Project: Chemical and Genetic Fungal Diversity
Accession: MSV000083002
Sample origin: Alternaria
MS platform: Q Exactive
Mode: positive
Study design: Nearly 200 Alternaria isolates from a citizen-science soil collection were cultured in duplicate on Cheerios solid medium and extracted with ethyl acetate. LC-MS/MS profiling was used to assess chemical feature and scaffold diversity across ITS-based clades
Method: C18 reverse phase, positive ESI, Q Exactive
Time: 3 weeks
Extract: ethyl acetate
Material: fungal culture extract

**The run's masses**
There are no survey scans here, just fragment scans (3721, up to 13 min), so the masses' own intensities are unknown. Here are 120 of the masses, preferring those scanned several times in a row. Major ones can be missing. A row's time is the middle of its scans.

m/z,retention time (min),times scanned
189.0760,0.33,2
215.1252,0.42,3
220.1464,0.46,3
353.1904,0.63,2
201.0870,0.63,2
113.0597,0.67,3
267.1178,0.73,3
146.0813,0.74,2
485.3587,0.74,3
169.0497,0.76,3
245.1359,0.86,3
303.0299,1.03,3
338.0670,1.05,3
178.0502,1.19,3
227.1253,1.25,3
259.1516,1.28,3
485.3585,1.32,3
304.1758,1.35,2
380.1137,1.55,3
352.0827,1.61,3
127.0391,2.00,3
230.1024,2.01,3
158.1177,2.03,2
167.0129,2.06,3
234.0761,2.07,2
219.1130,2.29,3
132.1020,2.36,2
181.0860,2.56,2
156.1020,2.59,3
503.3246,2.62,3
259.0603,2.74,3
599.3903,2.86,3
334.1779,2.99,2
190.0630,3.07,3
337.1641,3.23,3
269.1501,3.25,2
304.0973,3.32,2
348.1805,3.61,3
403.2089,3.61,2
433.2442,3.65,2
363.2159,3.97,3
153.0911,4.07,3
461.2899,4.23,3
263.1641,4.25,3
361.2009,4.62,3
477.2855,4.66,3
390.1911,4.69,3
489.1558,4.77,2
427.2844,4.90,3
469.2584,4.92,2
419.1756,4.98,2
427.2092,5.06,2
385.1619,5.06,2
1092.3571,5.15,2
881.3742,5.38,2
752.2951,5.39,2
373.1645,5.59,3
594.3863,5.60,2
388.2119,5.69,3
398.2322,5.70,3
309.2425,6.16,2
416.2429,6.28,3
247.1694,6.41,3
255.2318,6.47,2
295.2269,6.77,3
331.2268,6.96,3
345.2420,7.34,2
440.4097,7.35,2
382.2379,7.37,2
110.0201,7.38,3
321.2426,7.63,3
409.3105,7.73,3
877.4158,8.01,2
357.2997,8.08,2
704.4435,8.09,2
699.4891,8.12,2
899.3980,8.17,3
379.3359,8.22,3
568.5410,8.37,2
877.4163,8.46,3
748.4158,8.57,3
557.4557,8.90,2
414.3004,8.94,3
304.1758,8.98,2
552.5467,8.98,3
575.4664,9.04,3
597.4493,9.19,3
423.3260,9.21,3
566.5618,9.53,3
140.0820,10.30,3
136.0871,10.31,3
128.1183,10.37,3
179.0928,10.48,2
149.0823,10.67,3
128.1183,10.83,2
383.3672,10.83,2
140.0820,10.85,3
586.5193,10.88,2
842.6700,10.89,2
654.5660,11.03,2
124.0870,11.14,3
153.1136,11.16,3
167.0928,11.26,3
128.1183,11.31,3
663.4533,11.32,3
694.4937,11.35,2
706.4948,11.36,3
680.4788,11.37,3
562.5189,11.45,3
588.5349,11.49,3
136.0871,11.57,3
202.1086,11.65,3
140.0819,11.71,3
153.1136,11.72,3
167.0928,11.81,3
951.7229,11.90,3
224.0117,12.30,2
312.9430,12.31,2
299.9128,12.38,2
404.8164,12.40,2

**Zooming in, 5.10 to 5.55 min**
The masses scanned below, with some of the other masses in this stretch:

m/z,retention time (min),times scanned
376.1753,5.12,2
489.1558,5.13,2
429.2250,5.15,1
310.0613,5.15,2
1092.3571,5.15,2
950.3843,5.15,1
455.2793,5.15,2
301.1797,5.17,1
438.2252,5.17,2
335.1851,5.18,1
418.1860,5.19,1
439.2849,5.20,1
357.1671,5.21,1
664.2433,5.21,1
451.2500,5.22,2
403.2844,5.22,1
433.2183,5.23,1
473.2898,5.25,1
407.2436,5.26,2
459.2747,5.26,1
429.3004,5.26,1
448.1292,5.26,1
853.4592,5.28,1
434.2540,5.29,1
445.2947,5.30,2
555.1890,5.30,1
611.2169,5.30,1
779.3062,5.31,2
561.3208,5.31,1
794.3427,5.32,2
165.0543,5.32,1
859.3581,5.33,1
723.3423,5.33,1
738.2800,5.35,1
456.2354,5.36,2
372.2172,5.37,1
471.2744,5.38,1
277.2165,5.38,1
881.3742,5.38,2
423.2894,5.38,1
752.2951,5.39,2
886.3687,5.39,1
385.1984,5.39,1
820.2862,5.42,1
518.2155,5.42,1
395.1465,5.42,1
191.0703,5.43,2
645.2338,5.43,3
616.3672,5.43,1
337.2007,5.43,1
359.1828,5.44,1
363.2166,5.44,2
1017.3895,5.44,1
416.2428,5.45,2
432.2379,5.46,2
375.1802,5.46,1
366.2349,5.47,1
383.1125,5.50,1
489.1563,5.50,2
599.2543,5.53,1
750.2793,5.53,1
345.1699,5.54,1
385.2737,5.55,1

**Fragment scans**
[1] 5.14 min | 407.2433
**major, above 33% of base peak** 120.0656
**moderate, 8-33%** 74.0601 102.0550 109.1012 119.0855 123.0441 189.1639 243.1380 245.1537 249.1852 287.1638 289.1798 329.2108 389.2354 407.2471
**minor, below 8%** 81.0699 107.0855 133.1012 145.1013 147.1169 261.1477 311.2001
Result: C23H35O6+; most likely C23H34O6 as [M+H]+. No structure assigned. Much of the strong signal is not assigned to this ion.

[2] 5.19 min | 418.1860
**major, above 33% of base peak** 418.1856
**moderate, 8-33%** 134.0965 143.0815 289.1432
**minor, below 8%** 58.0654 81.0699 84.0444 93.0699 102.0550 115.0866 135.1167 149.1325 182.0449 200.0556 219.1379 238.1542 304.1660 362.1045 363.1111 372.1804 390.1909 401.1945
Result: C22H28NO7+; most likely C22H27NO7 as [M+H]+. No structure assigned. Confidence 0.84.
Peak formulas, by exact mass: 418.1856 precursor; 390.1909 C21H28NO6+ (loss of CO); 372.1804 C21H26NO5+ (loss of CH2O2); 289.1432 C17H21O4+; 219.1379 C14H19O2+; 200.0556 C8H10NO5+; 182.0449 C8H8NO4+; 149.1325 C11H17+; 135.1167 C10H15+; 134.0965 C9H12N+; 102.0550 C4H8NO2+; 93.0699 C7H9+; 84.0444 C4H6NO+; 81.0699 C6H9+; 58.0654 C3H8N+

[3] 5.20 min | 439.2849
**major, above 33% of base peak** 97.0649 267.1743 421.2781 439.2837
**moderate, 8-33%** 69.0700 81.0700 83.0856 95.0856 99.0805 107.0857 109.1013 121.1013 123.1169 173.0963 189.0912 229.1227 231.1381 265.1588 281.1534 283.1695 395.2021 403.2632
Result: The ion is C28H39O4+. Confidence 0.98.
Peak formulas, by exact mass: 439.2837 precursor; 403.2632 C28H35O2+ (loss of 2 H2O); 283.1695 C19H23O2+; 281.1534 C19H21O2+; 267.1743 C19H23O+; 265.1588 C19H21O+; 231.1381 C15H19O2+; 229.1227 C15H17O2+; 189.0912 C12H13O2+; 173.0963 C12H13O+; 123.1169 C9H15+; 121.1013 C9H13+; 109.1013 C8H13+; 107.0857 C8H11+; 99.0805 C6H11O+; 97.0649 C6H9O+; 95.0856 C7H11+; 83.0856 C6H11+; 81.0700 C6H9+; 69.0700 C5H9+

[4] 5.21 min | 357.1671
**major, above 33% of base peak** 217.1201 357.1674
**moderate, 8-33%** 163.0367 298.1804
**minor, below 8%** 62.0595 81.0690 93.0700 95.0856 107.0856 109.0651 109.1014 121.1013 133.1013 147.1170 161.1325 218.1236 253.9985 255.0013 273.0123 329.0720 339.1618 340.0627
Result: Best ion formula, uncertain: C19H26NaO5+. This scan alone may not settle the call. Confidence 0.82.
Peak formulas, by exact mass: 357.1674 precursor; 217.1201 C12H18NaO2+; 163.0367 C7H8NaO3+; 161.1325 C12H17+; 147.1170 C11H15+; 133.1013 C10H13+; 121.1013 C9H13+; 109.1014 C8H13+; 109.0651 C7H9O+; 107.0856 C8H11+; 95.0856 C7H11+; 93.0700 C7H9+; 81.0690 C6H9+

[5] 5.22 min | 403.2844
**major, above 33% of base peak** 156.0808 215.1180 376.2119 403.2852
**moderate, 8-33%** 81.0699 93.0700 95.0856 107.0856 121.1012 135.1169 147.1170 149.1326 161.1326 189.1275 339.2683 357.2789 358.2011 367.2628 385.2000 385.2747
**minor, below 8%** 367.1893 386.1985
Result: The ion is C25H39O4+.

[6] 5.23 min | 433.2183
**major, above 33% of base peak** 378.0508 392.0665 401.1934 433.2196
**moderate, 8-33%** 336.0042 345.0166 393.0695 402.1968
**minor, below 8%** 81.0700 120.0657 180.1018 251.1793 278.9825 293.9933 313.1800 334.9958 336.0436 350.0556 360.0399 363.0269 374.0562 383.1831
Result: Best ion formula, uncertain: C22H34NaO7+. Much of the strong signal is not assigned to this ion.

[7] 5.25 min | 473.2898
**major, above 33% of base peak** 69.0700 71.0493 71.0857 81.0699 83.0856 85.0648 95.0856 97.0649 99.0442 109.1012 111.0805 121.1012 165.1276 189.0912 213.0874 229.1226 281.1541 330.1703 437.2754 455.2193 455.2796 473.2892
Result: The ion is C28H41O6+. This scan alone may not settle the call. Confidence 0.94.
Peak formulas, by exact mass: 473.2892 precursor; 455.2796 C28H39O5+ (loss of H2O); 281.1541 C19H21O2+; 229.1226 C15H17O2+; 189.0912 C12H13O2+; 165.1276 C11H17O+; 121.1012 C9H13+; 111.0805 C7H11O+; 109.1012 C8H13+; 99.0442 C5H7O2+; 97.0649 C6H9O+; 95.0856 C7H11+; 85.0648 C5H9O+; 83.0856 C6H11+; 81.0699 C6H9+; 71.0857 C5H11+; 71.0493 C4H7O+; 69.0700 C5H9+

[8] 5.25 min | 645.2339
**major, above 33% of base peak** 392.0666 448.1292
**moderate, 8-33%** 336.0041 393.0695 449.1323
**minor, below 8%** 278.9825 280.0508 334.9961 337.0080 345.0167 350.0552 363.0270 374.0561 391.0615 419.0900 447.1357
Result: Best ion formula, uncertain: C33H39O13+. What was isolated is the M+2 isotope of that ion.

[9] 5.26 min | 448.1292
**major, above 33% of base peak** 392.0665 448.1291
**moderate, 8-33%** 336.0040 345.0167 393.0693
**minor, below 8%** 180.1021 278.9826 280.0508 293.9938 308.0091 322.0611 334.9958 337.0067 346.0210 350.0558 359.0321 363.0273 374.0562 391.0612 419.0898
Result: Likely metal adduct ion. Confidence 0.50.

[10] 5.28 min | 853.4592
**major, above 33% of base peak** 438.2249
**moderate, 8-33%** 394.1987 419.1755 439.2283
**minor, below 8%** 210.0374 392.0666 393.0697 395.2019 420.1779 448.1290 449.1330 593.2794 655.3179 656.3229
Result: Best ion formula, uncertain: C48H66N2NaO10+. Another ion of the same compound would help confirm this. Confidence 0.61.
Peak formulas, by exact mass: 438.2249 C24H33NNaO5+; 419.1755 C28H23N2O2+; 394.1987 C22H29NNaO4+

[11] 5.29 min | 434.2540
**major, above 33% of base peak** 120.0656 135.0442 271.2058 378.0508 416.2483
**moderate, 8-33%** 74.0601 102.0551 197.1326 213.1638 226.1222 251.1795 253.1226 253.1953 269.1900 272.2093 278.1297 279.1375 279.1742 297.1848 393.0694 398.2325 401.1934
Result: C24H36NO6+; most likely C24H35NO6 as [M+H]+. No structure assigned. This scan alone may not settle the call. Confidence 0.74.
Peak formulas, by exact mass: 398.2325 C24H32NO4+ (loss of 2 H2O); 297.1848 C20H25O2+; 271.2058 C19H27O+; 269.1900 C19H25O+; 253.1953 C19H25+; 251.1795 C19H23+; 226.1222 C15H16NO+; 213.1638 C16H21+; 197.1326 C15H17+; 135.0442 C8H7O2+; 120.0656 C4H10NO3+; 102.0551 C4H8NO2+; 74.0601 C3H8NO+

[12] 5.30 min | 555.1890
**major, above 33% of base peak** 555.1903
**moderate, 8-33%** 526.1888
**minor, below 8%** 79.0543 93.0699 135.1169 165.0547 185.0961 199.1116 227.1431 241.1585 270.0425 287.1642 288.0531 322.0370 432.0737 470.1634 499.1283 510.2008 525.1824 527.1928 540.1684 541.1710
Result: Fragments with one fitting formula: 135.1169 C10H15+, 93.0699 C7H9+, 79.0543 C6H7+. Formula: undetermined. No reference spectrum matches.

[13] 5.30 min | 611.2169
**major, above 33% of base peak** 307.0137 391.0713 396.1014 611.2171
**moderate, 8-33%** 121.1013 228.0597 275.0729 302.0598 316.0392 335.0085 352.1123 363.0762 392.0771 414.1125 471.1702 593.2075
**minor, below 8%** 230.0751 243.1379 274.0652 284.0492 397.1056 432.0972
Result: Precursor loses H2O to 593.2075. Fragments with one fitting formula: 121.1013 C9H13+. Formula candidates: C30H35N4O8S+, score 0.32. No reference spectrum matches.

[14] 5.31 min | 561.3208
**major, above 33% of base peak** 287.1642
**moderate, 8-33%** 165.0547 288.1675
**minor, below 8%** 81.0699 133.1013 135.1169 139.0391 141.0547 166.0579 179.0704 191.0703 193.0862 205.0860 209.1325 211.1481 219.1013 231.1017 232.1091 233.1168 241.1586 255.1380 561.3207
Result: Formula candidates: C35H45O6+, score 0.68; C27H49N2O8S+, score 0.17. Assuming C35H45O6+: fragment formulas: 287.1642 C18H23O3+, 165.0547 C9H9O3+. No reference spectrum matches.

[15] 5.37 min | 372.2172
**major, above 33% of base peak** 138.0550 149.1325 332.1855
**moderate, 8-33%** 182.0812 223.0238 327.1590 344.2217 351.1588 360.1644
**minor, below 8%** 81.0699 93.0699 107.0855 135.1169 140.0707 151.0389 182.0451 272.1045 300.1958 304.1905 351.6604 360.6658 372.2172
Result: Best ion formula, uncertain: C22H30NO4+. Confidence 0.77.
Peak formulas, by exact mass: 372.2172 precursor; 344.2217 C21H30NO3+ (loss of CO); 332.1855 C19H26NO4+ (loss of C3H4); 327.1590 C20H23O4+ (loss of C2H7N); 304.1905 C18H26NO3+ (loss of C4H4O); 300.1958 C19H26NO2+ (loss of C3H4O2); 182.0812 C9H12NO3+; 182.0451 C8H8NO4+; 149.1325 C11H17+; 140.0707 C7H10NO2+; 138.0550 C7H8NO2+; 107.0855 C8H11+; 93.0699 C7H9+; 81.0699 C6H9+

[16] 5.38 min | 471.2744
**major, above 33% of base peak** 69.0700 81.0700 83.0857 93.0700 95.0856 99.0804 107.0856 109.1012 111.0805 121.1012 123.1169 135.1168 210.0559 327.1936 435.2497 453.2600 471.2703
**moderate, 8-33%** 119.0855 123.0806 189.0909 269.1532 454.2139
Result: Fragments with one fitting formula: 135.1168 C10H15+, 123.1169 C9H15+, 123.0806 C8H11O+, 121.1012 C9H13+, 119.0855 C9H11+, 111.0805 C7H11O+, 109.1012 C8H13+, 107.0856 C8H11+, 99.0804 C6H11O+, 95.0856 C7H11+, 93.0700 C7H9+, 83.0857 C6H11+, 81.0700 C6H9+, 69.0700 C5H9+. Formula: undetermined. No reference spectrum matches.

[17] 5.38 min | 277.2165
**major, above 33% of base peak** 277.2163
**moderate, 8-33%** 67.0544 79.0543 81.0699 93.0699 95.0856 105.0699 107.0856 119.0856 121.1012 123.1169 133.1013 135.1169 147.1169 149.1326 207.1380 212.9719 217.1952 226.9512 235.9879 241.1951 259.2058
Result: Precursor loses H2O to 259.2058, 2 H2O to 241.1951, C2H4O2 to 217.1952. Fragments with one fitting formula: 149.1326 C11H17+, 147.1169 C11H15+, 135.1169 C10H15+, 133.1013 C10H13+, 123.1169 C9H15+, 121.1012 C9H13+, 119.0856 C9H11+, 107.0856 C8H11+, 105.0699 C8H9+, 95.0856 C7H11+, 93.0699 C7H9+, 81.0699 C6H9+, 79.0543 C6H7+, 67.0544 C5H7+. Formula: undetermined. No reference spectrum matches.

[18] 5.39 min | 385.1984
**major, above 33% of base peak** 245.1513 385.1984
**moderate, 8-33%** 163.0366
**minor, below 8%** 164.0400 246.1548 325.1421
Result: C21H30NaO5+; most likely C21H30O5 as [M+Na]+. No structure assigned. Confidence 0.72.
Candidates for C21H30O5 [M+Na]+, with the chance of each: 6% Talarolutin A, CC1CC(=O)C2=C(O1)OC1(C)CCC3C(C)(C)C(O)CC(=O)C3(C)C1C2; 4% CC1CC(=O)C2=C(O1)OC1(C)CCC3(O)C(C)(C)CCC(=O)C3(C)C1C2; 90% not listed
Peak formulas, by exact mass: 385.1984 precursor; 245.1513 C14H22NaO2+; 163.0366 C7H8NaO3+

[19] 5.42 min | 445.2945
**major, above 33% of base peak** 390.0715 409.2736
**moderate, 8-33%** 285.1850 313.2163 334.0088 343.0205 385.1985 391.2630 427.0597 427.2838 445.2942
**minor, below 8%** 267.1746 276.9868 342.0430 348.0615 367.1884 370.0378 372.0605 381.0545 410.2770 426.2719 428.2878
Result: The ion is C27H41O5+. This scan alone may not settle the call. Much of the strong signal is not assigned to this ion.

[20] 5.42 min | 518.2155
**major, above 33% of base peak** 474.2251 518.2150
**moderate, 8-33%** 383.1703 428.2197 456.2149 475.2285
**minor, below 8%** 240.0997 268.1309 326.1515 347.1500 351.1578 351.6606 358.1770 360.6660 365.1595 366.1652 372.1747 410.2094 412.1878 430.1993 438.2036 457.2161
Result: C28H33NNaO7+; most likely C28H33NO7 as [M+Na]+. No structure assigned. Confidence 0.97. Class: Cytochalasans.
Peak formulas, by exact mass: 518.2150 precursor; 474.2251 C27H33NNaO5+ (loss of CO2); 456.2149 C27H31NNaO4+ (loss of CH2O3); 430.1993 C25H29NNaO4+ (loss of C3H4O3); 428.2197 C26H31NNaO3+ (loss of C2H2O4); 383.1703 C20H26NNaO5+•; 365.1595 C19H25O7+

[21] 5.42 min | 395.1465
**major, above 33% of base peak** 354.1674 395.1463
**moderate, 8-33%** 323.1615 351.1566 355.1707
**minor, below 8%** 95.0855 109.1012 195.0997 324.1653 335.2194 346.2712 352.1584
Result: Best ion formula, uncertain: C21H24NaO6+. Another ion of the same compound would help confirm this. Much of the strong signal is not assigned to this ion.

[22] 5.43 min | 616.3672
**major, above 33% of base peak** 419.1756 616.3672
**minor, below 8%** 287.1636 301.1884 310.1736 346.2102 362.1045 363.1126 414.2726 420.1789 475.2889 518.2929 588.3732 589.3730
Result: Best ion formula, uncertain: C30H51N5NaO7+. This scan alone may not settle the call.

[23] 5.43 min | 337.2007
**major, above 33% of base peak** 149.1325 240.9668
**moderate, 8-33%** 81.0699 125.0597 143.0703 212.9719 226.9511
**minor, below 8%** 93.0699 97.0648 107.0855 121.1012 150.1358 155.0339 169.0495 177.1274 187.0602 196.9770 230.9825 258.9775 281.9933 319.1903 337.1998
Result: C19H29O5+; most likely C19H28O5 as [M+H]+. No structure assigned. Confidence 0.77.
Peak formulas, by exact mass: 337.1998 precursor; 319.1903 C19H27O4+ (loss of H2O); 177.1274 C12H17O+; 155.0339 C7H7O4+; 149.1325 C11H17+; 143.0703 C7H11O3+; 125.0597 C7H9O2+; 107.0855 C8H11+; 97.0648 C6H9O+; 93.0699 C7H9+; 81.0699 C6H9+

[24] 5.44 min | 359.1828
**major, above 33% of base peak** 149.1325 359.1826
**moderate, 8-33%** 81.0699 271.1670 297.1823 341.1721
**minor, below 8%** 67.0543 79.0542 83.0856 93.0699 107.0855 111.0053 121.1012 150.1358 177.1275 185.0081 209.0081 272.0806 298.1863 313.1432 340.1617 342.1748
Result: Appears at about the same time as scan 23, and the two masses fit one molecule, C19H28O5, as [M+H]+ there and [M+Na]+ here. That would make the ion C19H28NaO5+.
Peak formulas, by exact mass: 359.1826 precursor; 341.1721 C19H26NaO4+ (loss of H2O); 297.1823 C18H26NaO2+ (loss of CH2O3); 271.1670 C16H24NaO2+ (loss of C3H4O3); 149.1325 C11H17+; 111.0053 C3H4NaO3+; 107.0855 C8H11+; 93.0699 C7H9+; 81.0699 C6H9+

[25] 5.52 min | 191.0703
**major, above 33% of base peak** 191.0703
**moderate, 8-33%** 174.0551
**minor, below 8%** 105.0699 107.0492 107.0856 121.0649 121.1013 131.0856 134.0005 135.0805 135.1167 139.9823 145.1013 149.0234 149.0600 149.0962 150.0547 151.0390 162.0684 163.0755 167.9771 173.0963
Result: Likely calcium adduct ion: CaC5H15N2O3+. Confidence 0.74.

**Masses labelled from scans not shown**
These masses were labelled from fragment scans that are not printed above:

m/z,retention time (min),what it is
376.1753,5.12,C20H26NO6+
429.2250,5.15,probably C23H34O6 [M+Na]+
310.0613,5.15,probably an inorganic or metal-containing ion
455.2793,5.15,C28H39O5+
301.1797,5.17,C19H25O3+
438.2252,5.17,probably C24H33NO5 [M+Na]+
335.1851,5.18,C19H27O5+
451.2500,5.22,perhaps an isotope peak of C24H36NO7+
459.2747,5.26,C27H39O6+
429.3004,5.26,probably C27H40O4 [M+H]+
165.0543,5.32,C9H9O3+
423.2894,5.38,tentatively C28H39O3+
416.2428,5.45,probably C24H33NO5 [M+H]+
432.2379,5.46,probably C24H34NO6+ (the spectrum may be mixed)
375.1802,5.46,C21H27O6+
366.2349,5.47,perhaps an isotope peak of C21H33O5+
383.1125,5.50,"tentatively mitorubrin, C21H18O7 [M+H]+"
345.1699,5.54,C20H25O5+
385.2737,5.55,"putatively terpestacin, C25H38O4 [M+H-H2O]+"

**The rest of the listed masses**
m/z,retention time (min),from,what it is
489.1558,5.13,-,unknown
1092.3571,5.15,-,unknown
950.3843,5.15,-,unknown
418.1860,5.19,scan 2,probably C22H27NO7 [M+H]+
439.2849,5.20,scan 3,C28H39O4+
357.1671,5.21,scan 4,tentatively C19H26NaO5+
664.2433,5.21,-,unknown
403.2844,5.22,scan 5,probably C25H39O4+
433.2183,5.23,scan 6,tentatively C22H34NaO7+ (the spectrum may be mixed)
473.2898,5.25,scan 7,probably C28H41O6+
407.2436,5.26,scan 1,probably C23H34O6 [M+H]+ (the spectrum may be mixed)
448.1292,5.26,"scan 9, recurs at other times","probably a metal adduct ion (perhaps background, or a peak's tail)"
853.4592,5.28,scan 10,tentatively C48H66N2NaO10+
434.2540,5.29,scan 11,probably C24H35NO6 [M+H]+
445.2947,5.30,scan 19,probably C27H41O5+ (the spectrum may be mixed)
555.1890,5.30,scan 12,unknown
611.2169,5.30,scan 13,unknown
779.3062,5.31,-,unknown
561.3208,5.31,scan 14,unknown
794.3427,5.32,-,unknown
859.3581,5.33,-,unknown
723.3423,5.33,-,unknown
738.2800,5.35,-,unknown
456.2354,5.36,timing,probably [M+Na]+ of the molecule that gives 434.2540 (C24H35NO6)
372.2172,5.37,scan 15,tentatively C22H30NO4+
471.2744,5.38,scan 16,unknown
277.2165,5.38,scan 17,unknown
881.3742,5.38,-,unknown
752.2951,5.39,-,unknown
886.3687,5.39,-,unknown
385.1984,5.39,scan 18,probably C21H30O5 [M+Na]+
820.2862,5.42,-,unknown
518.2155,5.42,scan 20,probably C28H33NO7 [M+Na]+
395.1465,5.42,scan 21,tentatively C21H24NaO6+ (the spectrum may be mixed)
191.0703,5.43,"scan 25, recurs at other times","probably a calcium adduct ion (perhaps background, or a peak's tail)"
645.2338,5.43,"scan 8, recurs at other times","perhaps an isotope peak of C33H39O13+ (perhaps background, or a peak's tail)"
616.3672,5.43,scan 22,tentatively C30H51N5NaO7+
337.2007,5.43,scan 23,probably C19H28O5 [M+H]+
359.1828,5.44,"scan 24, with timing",probably [M+Na]+ of the molecule that gives 337.2007 (C19H28O5)
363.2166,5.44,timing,probably [M+H]+ of the molecule that gives 385.1984 (C21H30O5)
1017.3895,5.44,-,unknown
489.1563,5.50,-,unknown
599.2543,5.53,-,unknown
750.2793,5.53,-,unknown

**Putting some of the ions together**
- At 5.29 min, 2 masses probably come from one molecule, C24H35NO6: 434.2540 [M+H]+ and 456.2354 [M+Na]+.
- At 5.39 min, 2 masses probably come from one molecule, C21H30O5: 385.1984 [M+Na]+ and 363.2166 [M+H]+.
- At 5.43 min, 2 masses probably come from one molecule, C19H28O5: 337.2007 [M+H]+ and 359.1828 [M+Na]+.